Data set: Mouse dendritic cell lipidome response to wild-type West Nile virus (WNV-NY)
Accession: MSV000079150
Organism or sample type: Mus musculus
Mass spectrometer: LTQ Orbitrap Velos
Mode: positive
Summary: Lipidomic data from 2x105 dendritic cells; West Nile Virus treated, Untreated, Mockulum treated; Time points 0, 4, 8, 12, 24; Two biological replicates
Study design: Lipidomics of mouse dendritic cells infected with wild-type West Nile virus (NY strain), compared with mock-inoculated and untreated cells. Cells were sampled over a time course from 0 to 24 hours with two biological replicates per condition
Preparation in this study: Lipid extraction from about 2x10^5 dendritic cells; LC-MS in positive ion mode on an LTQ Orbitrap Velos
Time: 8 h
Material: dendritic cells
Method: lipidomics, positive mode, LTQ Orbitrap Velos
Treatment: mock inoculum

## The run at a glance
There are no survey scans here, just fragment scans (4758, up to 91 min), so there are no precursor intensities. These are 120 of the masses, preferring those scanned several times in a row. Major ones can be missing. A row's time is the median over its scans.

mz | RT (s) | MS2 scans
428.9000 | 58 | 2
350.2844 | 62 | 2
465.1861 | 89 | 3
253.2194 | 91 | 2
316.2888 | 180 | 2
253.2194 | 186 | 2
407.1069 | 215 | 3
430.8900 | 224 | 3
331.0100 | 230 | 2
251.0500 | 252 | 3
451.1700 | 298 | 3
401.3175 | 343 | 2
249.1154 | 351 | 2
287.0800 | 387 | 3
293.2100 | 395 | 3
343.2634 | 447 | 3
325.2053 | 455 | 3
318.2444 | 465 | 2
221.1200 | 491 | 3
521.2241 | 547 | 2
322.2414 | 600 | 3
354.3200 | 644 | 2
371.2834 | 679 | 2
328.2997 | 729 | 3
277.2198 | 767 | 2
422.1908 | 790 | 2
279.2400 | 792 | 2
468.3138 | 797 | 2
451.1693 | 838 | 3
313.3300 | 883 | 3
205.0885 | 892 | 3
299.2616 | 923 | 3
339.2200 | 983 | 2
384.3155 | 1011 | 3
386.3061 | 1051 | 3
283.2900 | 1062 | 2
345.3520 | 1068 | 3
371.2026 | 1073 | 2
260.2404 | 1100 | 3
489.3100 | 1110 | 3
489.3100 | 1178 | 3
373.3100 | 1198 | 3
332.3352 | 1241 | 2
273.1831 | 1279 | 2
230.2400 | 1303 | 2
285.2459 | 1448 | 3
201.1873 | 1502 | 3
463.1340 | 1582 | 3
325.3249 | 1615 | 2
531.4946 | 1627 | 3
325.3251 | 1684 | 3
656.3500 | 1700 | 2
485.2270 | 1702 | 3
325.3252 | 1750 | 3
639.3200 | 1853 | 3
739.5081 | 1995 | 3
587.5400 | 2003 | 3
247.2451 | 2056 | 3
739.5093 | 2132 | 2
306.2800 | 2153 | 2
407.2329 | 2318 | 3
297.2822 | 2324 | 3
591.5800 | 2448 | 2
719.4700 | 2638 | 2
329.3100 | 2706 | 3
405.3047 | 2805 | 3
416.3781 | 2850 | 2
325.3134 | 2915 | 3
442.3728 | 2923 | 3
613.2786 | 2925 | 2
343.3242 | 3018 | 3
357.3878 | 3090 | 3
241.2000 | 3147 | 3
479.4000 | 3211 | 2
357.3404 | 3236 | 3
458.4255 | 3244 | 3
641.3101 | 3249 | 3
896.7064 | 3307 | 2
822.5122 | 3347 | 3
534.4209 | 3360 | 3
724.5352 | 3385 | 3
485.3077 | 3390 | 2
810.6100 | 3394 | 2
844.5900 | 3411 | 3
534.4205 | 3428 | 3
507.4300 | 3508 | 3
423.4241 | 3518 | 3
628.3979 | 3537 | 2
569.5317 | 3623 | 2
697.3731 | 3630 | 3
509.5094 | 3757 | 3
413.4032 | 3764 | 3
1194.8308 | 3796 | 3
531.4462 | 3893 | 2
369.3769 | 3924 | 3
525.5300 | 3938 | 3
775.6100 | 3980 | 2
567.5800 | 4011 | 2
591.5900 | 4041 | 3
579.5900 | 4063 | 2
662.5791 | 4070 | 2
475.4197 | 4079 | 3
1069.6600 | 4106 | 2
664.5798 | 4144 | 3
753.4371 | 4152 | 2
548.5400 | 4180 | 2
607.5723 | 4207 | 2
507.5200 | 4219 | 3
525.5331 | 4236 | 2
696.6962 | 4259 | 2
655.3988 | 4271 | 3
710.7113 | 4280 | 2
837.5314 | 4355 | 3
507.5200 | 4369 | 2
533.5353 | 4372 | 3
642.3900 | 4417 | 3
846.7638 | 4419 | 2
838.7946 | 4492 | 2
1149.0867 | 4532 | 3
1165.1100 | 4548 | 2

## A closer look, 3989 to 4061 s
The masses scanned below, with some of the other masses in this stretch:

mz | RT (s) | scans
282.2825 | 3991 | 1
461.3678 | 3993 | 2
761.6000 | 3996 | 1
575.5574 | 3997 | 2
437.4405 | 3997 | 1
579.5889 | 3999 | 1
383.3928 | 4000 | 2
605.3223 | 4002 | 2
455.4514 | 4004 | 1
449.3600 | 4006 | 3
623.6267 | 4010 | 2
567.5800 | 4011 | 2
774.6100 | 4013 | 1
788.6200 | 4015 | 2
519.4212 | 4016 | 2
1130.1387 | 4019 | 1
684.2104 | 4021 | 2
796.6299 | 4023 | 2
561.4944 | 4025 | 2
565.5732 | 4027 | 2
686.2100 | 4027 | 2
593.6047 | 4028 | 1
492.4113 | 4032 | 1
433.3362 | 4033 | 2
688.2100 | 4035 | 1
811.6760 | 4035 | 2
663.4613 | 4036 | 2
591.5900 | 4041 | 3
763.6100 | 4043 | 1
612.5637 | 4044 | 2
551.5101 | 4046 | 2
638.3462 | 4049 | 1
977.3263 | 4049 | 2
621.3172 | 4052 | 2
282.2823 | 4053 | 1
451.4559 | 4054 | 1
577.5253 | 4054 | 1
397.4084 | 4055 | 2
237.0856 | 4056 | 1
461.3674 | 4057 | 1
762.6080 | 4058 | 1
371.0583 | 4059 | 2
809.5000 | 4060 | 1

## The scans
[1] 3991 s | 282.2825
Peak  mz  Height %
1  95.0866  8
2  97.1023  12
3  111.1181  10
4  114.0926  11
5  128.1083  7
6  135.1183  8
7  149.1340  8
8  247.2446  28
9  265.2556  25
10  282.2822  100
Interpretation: A weak lead: FA 18:1 amide, C18H35NO, [M+H]+.
Fragment ions: 95.0866 = C7H11+ loss of C11H25NO | 97.1023 = C7H13+ loss of C11H23NO | 111.1181 = C8H15+ loss of C10H21NO | 114.0926 = C6H12NO+ loss of C12H24 | 128.1083 = C7H14NO+ loss of C11H22 | 135.1183 = C10H15+ | 149.1340 = C11H17+ | 247.2446 = C18H31+ loss of H2O + NH3 | 265.2556 = C18H33O+ loss of NH3 | 282.2822 = precursor

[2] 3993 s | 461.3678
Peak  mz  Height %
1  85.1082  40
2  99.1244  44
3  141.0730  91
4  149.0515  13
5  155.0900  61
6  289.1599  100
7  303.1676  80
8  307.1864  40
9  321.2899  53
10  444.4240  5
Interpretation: Tentative composition C29H49O4+. This scan alone may not settle the call. Some main peaks are unassigned, so the spectrum may be mixed.

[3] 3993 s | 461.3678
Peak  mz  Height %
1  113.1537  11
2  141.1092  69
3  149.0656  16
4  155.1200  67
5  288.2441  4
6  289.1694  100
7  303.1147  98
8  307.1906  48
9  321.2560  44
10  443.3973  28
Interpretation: Tentative composition C29H49O4+. This scan alone may not settle the call. Some main peaks are unassigned, so the spectrum may be mixed.

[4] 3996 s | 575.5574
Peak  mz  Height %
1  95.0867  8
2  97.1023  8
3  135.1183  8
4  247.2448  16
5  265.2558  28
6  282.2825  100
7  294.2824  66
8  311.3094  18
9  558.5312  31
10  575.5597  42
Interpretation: Ion C37H71N2O2+, likely [M+H]+ of C37H70N2O2; structure open.
Fragment ions: 95.0867 = C7H11+ | 97.1023 = C7H13+ | 135.1183 = C10H15+ | 247.2448 = C18H31+ | 265.2558 = C18H33O+ | 282.2825 = C18H36NO+ | 294.2824 = C19H36NO+ | 311.3094 = C19H39N2O+ | 558.5312 = C37H68NO2+ loss of NH3 | 575.5597 = precursor
Possible structures for C37H70N2O2 [M+H]+ (probability): N-[[[(E)-octadec-9-enoyl]amino]methyl]octadec-9-enamide, CCCCCCCCC=CCCCCCCCC(=O)NCNC(=O)CCCCCCCC=CCCCCCCCC: 43% | none of these: 57%

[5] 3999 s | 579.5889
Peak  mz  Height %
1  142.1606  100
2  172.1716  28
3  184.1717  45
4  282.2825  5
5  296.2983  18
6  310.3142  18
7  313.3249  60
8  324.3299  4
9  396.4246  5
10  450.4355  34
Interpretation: Ion C37H75N2O2+, likely [M+H]+ of C37H74N2O2; structure open.
Fragment ions: 142.1606 = C9H20N+ | 172.1716 = C10H22NO+ | 184.1717 = C11H22NO+ | 282.2825 = C18H36NO+ | 296.2983 = C19H38NO+ | 310.3142 = C20H40NO+ | 313.3249 = C19H41N2O+ | 396.4246 = C26H54NO+ loss of C11H21NO | 450.4355 = C29H56NO2+ loss of C8H19N

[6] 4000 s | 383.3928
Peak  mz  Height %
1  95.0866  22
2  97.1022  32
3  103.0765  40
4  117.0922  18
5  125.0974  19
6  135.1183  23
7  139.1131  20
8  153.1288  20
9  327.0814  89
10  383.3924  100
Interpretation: Ion C25H51O2+, likely [M+H]+ of C25H50O2; structure open.
Fragment ions: 95.0866 = C7H11+ | 97.1022 = C7H13+ | 103.0765 = C5H11O2+ | 117.0922 = C6H13O2+ | 125.0974 = C8H13O+ | 135.1183 = C10H15+ | 139.1131 = C9H15O+ | 153.1288 = C10H17O+ | 383.3924 = precursor
Possible structures for C25H50O2 [M+H]+ (probability): Methyl tetracosanoate, CCCCCCCCCCCCCCCCCCCCCCCC(=O)OC: 38% | none of these: 62%

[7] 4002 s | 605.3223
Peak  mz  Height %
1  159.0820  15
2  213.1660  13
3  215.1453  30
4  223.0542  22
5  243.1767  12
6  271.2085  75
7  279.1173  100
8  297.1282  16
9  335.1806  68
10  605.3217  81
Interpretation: Likely Bis (2,4-di-tert-butylphenyl) pentaerythritol diphosphite, CC(C)(C)c1ccc(OP2OCC3(CO2)COP(Oc2ccc(C(C)(C)C)cc2C(C)(C)C)OC3)c(C(C)(C)C)c1 or a close isomer (C33H50O6P2, [M+H]+). Class: Benzene and substituted derivatives.
Fragment ions: 159.0820 = C11H11O+ | 213.1660 = C16H21+ | 215.1453 = C15H19O+ | 243.1767 = C17H23O+ | 271.2085 = C19H27O+ | 605.3217 = precursor
Possible structures for C33H50O6P2 [M+H]+ (probability): Bis (2,4-di-tert-butylphenyl) pentaerythritol diphosphite, CC(C)(C)c1ccc(OP2OCC3(CO2)COP(Oc2ccc(C(C)(C)C)cc2C(C)(C)C)OC3)c(C(C)(C)C)c1: 40% | none of these: 60%

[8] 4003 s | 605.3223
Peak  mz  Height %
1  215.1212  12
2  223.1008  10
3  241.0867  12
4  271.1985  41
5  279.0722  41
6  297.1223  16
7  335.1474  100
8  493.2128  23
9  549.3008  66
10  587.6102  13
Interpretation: Ion formula C33H51O6P2+; adduct and structure open. This scan alone may not settle the call.
Fragment ions: 549.3008 = C30H47O5P2+ loss of C3H4O

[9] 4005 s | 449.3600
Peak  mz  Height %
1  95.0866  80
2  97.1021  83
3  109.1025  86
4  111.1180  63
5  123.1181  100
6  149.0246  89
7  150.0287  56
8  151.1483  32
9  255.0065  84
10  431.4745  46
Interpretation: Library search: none. Formula: undetermined. Low-mass fragments fit 111.1180 C8H15+, 109.1025 C8H13+, 97.1021 C7H13+.

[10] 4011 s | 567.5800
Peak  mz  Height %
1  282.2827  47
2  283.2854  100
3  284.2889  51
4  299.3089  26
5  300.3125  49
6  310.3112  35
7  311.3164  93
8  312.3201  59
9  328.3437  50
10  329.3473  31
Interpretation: Tentative composition C36H73N2O2+. The selected precursor is its M+2 isotope peak.

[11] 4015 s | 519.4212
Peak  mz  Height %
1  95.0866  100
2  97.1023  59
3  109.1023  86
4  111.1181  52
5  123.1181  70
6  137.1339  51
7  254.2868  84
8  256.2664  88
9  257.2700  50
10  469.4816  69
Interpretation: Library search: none. Ranked ion formulas (unconfirmed): C31H55N2O4+ 0.12. Low-mass fragments fit 111.1181 C8H15+, 97.1023 C7H13+.

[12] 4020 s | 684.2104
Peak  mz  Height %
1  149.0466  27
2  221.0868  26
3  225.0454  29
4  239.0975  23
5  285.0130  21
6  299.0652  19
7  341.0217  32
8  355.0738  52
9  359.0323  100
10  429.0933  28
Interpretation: Reads as siloxane background ion.

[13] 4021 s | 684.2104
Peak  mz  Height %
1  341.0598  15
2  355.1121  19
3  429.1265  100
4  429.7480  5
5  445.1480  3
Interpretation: Reads as siloxane background ion. This scan alone may not settle the call.

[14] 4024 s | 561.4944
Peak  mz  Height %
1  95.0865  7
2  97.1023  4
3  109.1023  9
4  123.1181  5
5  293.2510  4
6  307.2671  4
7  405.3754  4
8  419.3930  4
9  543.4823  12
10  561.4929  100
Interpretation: Tentative composition C36H65O4+. Class: Fatty Acyls.
Fragment ions: 95.0865 = C7H11+ | 97.1023 = C7H13+ | 109.1023 = C8H13+ | 123.1181 = C9H15+ | 293.2510 = C19H33O2+ | 307.2671 = C20H35O2+ | 405.3754 = C27H49O2+ loss of C9H16O2 | 419.3930 = C28H51O2+ loss of C8H14O2 | 543.4823 = C36H63O3+ loss of H2O | 561.4929 = precursor

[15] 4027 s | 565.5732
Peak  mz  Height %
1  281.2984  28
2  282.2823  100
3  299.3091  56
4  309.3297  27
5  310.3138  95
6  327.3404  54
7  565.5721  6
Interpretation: Likely N-[2-(hexadecanoylamino)ethyl]octadecanamide, CCCCCCCCCCCCCCCCCC(=O)NCCNC(=O)CCCCCCCCCCCCCCC or a close isomer (C36H72N2O2, [M+H]+). Class: Fatty Acyls.
Fragment ions: 281.2984 = C18H37N2+ | 282.2823 = C18H36NO+ | 299.3091 = C18H39N2O+ | 309.3297 = C20H41N2+ | 310.3138 = C20H40NO+ | 327.3404 = C20H43N2O+ | 565.5721 = precursor

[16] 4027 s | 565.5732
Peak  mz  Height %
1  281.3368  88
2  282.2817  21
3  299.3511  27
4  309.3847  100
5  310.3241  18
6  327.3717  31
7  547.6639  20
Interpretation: Ion formula C36H73N2O2+; adduct and structure open. This scan alone may not settle the call. Some main peaks are unassigned, so the spectrum may be mixed.

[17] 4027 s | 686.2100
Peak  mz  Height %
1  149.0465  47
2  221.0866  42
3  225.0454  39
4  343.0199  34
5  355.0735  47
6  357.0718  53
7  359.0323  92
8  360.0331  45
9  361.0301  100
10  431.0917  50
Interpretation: Reads as siloxane background ion.

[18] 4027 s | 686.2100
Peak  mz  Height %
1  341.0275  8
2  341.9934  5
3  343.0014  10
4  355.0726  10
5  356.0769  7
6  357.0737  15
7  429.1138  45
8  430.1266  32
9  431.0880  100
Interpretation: Reads as siloxane background ion. This scan alone may not settle the call.

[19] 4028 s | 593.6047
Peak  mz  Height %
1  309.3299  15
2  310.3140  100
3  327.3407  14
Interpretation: Likely CCCCCCCCCCCCCCCCCC(=O)NCCNC(=O)CCCCCCCCCCCCCCCCC or a close isomer (C38H76N2O2, [M+H]+). Class: Fatty Acyls.
Fragment ions: 309.3299 = C20H41N2+ | 310.3140 = C20H40NO+ | 327.3407 = C20H43N2O+

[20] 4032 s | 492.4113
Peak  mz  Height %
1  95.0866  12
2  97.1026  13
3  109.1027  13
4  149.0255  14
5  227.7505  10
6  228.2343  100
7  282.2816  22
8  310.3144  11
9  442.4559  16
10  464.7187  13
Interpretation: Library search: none. Ranked ion formulas (unconfirmed): C30H54NO4+ 0.15; C27H58NO4S+ 0.09. Low-mass fragments fit 109.1027 C8H13+, 97.1026 C7H13+.

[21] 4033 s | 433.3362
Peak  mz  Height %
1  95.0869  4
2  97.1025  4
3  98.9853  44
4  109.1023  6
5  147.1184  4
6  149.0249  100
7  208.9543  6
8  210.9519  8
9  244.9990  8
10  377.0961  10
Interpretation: Tentative composition C27H45O4+.
Fragment ions: 97.1025 = C7H13+ | 109.1023 = C8H13+ | 147.1184 = C11H15+ | 149.0249 = C8H5O3+
Possible structures for C27H44O4 [M+H]+ (probability): 2-O-decyl 1-O-nonyl benzene-1,2-dicarboxylate, CCCCCCCCCCOC(=O)c1ccccc1C(=O)OCCCCCCCCC: 16% | none of these: 84%

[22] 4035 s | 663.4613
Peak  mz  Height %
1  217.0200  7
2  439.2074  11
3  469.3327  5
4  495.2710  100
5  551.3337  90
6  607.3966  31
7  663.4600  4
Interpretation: [M+H]+ of C42H63O4P, probably Tris(2,4-di-tert-butylphenyl)phosphate, CC(C)(C)c1ccc(OP(=O)(Oc2ccc(C(C)(C)C)cc2C(C)(C)C)Oc2ccc(C(C)(C)C)cc2C(C)(C)C)c(C(C)(C)C)c1. Class: Organic phosphoric acids and derivatives.
Fragment ions: 439.2074 = C26H32O4P+ | 495.2710 = C30H40O4P+ loss of C12H24 | 551.3337 = C34H48O4P+ loss of C8H16 | 607.3966 = C38H56O4P+ loss of C4H8 | 663.4600 = precursor
Possible structures for C42H63O4P [M+H]+ (probability): Tris(2,4-di-tert-butylphenyl)phosphate, CC(C)(C)c1ccc(OP(=O)(Oc2ccc(C(C)(C)C)cc2C(C)(C)C)Oc2ccc(C(C)(C)C)cc2C(C)(C)C)c(C(C)(C)C)c1: 80% | tris(3,5-ditert-butylphenyl) phosphate, CC(C)(C)c1cc(OP(=O)(Oc2cc(C(C)(C)C)cc(C(C)(C)C)c2)Oc2cc(C(C)(C)C)cc(C(C)(C)C)c2)cc(C(C)(C)C)c1: 4% | none of these: 16%

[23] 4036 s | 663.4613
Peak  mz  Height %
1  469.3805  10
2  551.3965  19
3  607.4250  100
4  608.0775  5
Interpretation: Ion formula C42H64O4P+; adduct and structure open. This scan alone may not settle the call.

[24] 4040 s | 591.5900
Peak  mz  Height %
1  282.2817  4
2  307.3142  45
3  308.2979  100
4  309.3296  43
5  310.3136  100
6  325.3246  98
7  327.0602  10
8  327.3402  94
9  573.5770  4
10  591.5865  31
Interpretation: Tentatively N-[2-[[(Z)-octadec-9-enoyl]amino]ethyl]octadecanamide, CCCCCCCCC=CCCCCCCCC(=O)NCCNC(=O)CCCCCCCCCCCCCCCCC or a related isomer (C38H74N2O2, [M+H]+). Class: Fatty Acyls.
Fragment ions: 282.2817 = C18H36NO+ | 307.3142 = C20H39N2+ | 308.2979 = C20H38NO+ | 309.3296 = C20H41N2+ | 310.3136 = C20H40NO+ | 325.3246 = C20H41N2O+ | 327.3402 = C20H43N2O+ | 573.5770 = C38H73N2O+ loss of H2O | 591.5865 = precursor

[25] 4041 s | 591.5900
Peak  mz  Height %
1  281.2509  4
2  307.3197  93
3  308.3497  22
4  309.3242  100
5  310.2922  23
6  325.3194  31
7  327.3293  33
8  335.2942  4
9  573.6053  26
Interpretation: Ion formula C38H75N2O2+; adduct and structure open. This scan alone may not settle the call.

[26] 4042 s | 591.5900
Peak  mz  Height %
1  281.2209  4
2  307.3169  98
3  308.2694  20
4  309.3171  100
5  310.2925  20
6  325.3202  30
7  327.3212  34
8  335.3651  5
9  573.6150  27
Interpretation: Tentatively N-[2-[[(Z)-octadec-9-enoyl]amino]ethyl]octadecanamide, CCCCCCCCC=CCCCCCCCC(=O)NCCNC(=O)CCCCCCCCCCCCCCCCC or a related isomer (C38H74N2O2, [M+H]+). This scan alone may not settle the call.
Fragment ions: 307.3169 = C20H39N2+ | 309.3171 = C21H41O+

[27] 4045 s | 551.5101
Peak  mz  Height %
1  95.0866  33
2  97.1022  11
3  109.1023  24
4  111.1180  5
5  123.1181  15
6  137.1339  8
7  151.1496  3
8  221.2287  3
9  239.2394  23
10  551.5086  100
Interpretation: Ion formula C35H67O4+; adduct and structure open. Class: Glycerolipids.
Fragment ions: 95.0866 = C7H11+ | 97.1022 = C7H13+ | 109.1023 = C8H13+ | 111.1180 = C8H15+ | 123.1181 = C9H15+ | 137.1339 = C10H17+ | 151.1496 = C11H19+ | 221.2287 = C16H29+ | 239.2394 = C16H31O+ | 551.5086 = precursor

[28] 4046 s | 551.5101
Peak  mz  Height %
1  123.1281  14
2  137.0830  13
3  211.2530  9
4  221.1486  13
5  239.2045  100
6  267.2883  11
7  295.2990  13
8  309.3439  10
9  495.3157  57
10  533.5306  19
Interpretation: Ion formula C35H67O4+; adduct and structure open. This scan alone may not settle the call.

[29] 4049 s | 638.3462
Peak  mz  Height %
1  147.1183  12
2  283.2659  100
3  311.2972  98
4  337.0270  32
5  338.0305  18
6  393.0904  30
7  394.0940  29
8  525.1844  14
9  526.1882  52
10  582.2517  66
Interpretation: Tentative composition C33H54NO7P2+. Another ion of the same compound would help confirm this.
Fragment ions: 147.1183 = C11H15+ | 283.2659 = C18H35O2+ | 311.2972 = C20H39O2+

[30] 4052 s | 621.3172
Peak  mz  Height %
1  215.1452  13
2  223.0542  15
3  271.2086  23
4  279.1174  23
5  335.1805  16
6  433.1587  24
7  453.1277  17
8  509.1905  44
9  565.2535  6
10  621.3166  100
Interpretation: Ion C33H51O7P2+, likely [M+H]+ of C33H50O7P2; structure open. Class: Benzene and substituted derivatives.
Fragment ions: 215.1452 = C15H19O+ | 271.2086 = C19H27O+ | 433.1587 = C19H31O7P2+ loss of C14H20 | 453.1277 = C21H27O7P2+ loss of C12H24 | 509.1905 = C25H35O7P2+ loss of C8H16 | 565.2535 = C29H43O7P2+ loss of C4H8 | 621.3166 = precursor

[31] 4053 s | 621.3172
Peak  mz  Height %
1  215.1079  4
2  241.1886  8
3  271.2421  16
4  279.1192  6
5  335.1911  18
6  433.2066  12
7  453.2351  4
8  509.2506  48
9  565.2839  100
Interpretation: Ion formula C33H51O7P2+; adduct and structure open. This scan alone may not settle the call.

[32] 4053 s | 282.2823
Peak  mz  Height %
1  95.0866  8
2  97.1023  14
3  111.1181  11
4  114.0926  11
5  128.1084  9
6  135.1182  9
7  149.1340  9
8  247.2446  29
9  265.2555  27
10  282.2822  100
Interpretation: A weak lead: FA 18:1 amide, C18H35NO, [M+H]+.
Fragment ions: 95.0866 = C7H11+ loss of C11H25NO | 97.1023 = C7H13+ loss of C11H23NO | 111.1181 = C8H15+ loss of C10H21NO | 114.0926 = C6H12NO+ loss of C12H24 | 128.1084 = C7H14NO+ loss of C11H22 | 135.1182 = C10H15+ | 149.1340 = C11H17+ | 247.2446 = C18H31+ loss of H2O + NH3 | 265.2555 = C18H33O+ loss of NH3 | 282.2822 = precursor

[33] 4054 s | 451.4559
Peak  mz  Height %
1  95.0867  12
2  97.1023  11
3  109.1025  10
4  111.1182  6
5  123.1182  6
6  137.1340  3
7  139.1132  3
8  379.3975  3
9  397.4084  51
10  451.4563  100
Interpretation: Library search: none. Ranked ion formulas (unconfirmed): C30H59O2+ 0.54. If C30H59O2+: fragments: 397.4084 C26H53O2+, 379.3975 C26H51O+, 139.1132 C9H15O+, 137.1340 C10H17+, 123.1182 C9H15+, 111.1182 C8H15+, 109.1025 C8H13+, 97.1023 C7H13+, 95.0867 C7H11+.

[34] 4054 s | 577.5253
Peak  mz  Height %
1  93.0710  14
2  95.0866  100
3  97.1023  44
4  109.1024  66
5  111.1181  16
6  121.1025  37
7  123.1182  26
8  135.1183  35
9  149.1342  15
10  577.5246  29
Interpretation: Ion C37H69O4+, likely [M+H-H2O]+ of C37H70O5; structure open. Class: Glycerolipids.
Fragment ions: 93.0710 = C7H9+ | 95.0866 = C7H11+ | 97.1023 = C7H13+ | 109.1024 = C8H13+ | 111.1181 = C8H15+ | 121.1025 = C9H13+ | 123.1182 = C9H15+ | 135.1183 = C10H15+ | 149.1342 = C11H17+ | 577.5246 = precursor

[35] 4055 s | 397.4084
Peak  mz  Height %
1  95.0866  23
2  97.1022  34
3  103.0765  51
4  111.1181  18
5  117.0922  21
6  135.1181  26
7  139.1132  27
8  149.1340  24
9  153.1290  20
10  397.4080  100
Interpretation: Ion C26H53O2+, likely [M+H]+ of C26H52O2; structure open. Class: Fatty Acyls.
Fragment ions: 95.0866 = C7H11+ | 97.1022 = C7H13+ | 103.0765 = C5H11O2+ | 111.1181 = C8H15+ | 117.0922 = C6H13O2+ | 135.1181 = C10H15+ | 139.1132 = C9H15O+ | 149.1340 = C11H17+ | 153.1290 = C10H17O+ | 397.4080 = precursor
Possible structures for C26H52O2 [M+H]+ (probability): Methyl pentacosanoate, CCCCCCCCCCCCCCCCCCCCCCCCC(=O)OC: 11% | Ethyl tetracosanoate, CCCCCCCCCCCCCCCCCCCCCCCC(=O)OCC: 4% | octyl octadecanoate, CCCCCCCCCCCCCCCCCC(=O)OCCCCCCCC: 3% | none of these: 82%

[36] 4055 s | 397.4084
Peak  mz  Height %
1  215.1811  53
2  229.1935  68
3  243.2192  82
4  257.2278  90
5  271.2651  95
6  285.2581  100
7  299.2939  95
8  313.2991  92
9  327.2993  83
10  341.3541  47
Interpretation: Tentative composition C26H53O2+. This scan alone may not settle the call. Some main peaks are unassigned, so the spectrum may be mixed.

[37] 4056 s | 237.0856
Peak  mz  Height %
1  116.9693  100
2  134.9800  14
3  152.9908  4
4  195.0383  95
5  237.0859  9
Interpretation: Probably not a sample metabolite as such: calcium adduct ion, CaC8H21O3S+.

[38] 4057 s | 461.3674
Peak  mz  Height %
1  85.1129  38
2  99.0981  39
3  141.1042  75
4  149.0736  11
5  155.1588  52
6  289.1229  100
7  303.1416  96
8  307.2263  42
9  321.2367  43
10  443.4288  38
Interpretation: Tentative composition C29H49O4+. This scan alone may not settle the call. Some main peaks are unassigned, so the spectrum may be mixed.

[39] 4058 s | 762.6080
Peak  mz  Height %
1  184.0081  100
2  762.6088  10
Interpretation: Tentative composition C42H85NO8P+.

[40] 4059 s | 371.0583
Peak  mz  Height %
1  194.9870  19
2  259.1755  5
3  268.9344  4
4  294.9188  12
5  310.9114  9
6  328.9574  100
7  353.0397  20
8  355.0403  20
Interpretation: Reads as inorganic or metal-containing ion.

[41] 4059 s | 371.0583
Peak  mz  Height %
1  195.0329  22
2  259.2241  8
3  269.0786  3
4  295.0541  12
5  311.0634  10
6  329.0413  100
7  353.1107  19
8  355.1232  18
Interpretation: Reads as inorganic or metal-containing ion. This scan alone may not settle the call.

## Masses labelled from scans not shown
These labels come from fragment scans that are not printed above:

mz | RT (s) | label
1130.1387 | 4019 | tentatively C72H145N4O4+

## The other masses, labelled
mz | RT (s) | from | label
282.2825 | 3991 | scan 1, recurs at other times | tentatively FA 18:1 amide, C18H35NO [M+H]+, usually a lab contaminant (perhaps background, or a peak's tail)
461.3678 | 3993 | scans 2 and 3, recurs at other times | tentatively C29H49O4+ (the spectrum may be mixed) (perhaps background, or a peak's tail)
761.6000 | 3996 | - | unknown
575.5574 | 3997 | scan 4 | probably C37H70N2O2 [M+H]+
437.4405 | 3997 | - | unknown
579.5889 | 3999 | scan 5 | probably C37H74N2O2 [M+H]+
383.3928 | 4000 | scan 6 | probably C25H50O2 [M+H]+
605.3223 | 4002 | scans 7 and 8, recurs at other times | likely Bis (2,4-di-tert-butylphenyl) pentaerythritol diphosphite or an isomer, C33H50O6P2 [M+H]+, usually a lab contaminant (perhaps background, or a peak's tail)
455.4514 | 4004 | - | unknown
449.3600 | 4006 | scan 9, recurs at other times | unknown (perhaps background, or a peak's tail)
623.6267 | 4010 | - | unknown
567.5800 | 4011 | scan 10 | perhaps an isotope peak of C36H73N2O2+
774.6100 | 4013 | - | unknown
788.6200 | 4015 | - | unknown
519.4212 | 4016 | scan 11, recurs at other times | unknown (perhaps background, or a peak's tail)
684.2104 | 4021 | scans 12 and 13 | probably a siloxane background ion
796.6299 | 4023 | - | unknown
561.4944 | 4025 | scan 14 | tentatively C36H65O4+
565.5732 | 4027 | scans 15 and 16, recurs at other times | likely N-[2-(hexadecanoylamino)ethyl]octadecanamide or an isomer, C36H72N2O2 [M+H]+, usually a lab contaminant (perhaps background, or a peak's tail)
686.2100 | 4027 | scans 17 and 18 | probably a siloxane background ion
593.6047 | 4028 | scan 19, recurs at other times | likely CCCCCCCCCCCCCCCCCC(=O)NCCNC(=O)CCCCCCCCCCCCCCCCC or an isomer, C38H76N2O2 [M+H]+, usually a lab contaminant (perhaps background, or a peak's tail)
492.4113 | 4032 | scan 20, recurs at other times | unknown (perhaps background, or a peak's tail)
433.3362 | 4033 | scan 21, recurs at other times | tentatively C27H45O4+ (perhaps background, or a peak's tail)
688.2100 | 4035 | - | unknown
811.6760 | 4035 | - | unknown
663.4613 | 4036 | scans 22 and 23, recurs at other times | likely Tris(2,4-di-tert-butylphenyl)phosphate, C42H63O4P [M+H]+, usually a lab contaminant (perhaps background, or a peak's tail)
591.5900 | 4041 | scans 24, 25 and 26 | tentatively N-[2-[[(Z)-octadec-9-enoyl]amino]ethyl]octadecanamide or an isomer, C38H74N2O2 [M+H]+, usually a lab contaminant
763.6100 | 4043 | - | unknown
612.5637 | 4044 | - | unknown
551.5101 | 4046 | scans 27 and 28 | C35H67O4+
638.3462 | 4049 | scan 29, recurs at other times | tentatively C33H54NO7P2+ (perhaps background, or a peak's tail)
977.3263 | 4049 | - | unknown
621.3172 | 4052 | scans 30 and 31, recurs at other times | probably C33H50O7P2 [M+H]+ (perhaps background, or a peak's tail)
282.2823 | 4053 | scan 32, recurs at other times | tentatively FA 18:1 amide, C18H35NO [M+H]+, usually a lab contaminant (perhaps background, or a peak's tail)
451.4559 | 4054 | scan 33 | unknown
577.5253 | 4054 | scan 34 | probably C37H70O5 [M+H-H2O]+
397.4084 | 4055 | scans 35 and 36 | probably C26H52O2 [M+H]+
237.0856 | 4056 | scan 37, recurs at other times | probably a calcium adduct ion (perhaps background, or a peak's tail)
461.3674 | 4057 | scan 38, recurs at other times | tentatively C29H49O4+ (the spectrum may be mixed) (perhaps background, or a peak's tail)
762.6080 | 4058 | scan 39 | tentatively C42H85NO8P+
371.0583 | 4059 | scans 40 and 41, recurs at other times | probably an inorganic or metal-containing ion (perhaps background, or a peak's tail)
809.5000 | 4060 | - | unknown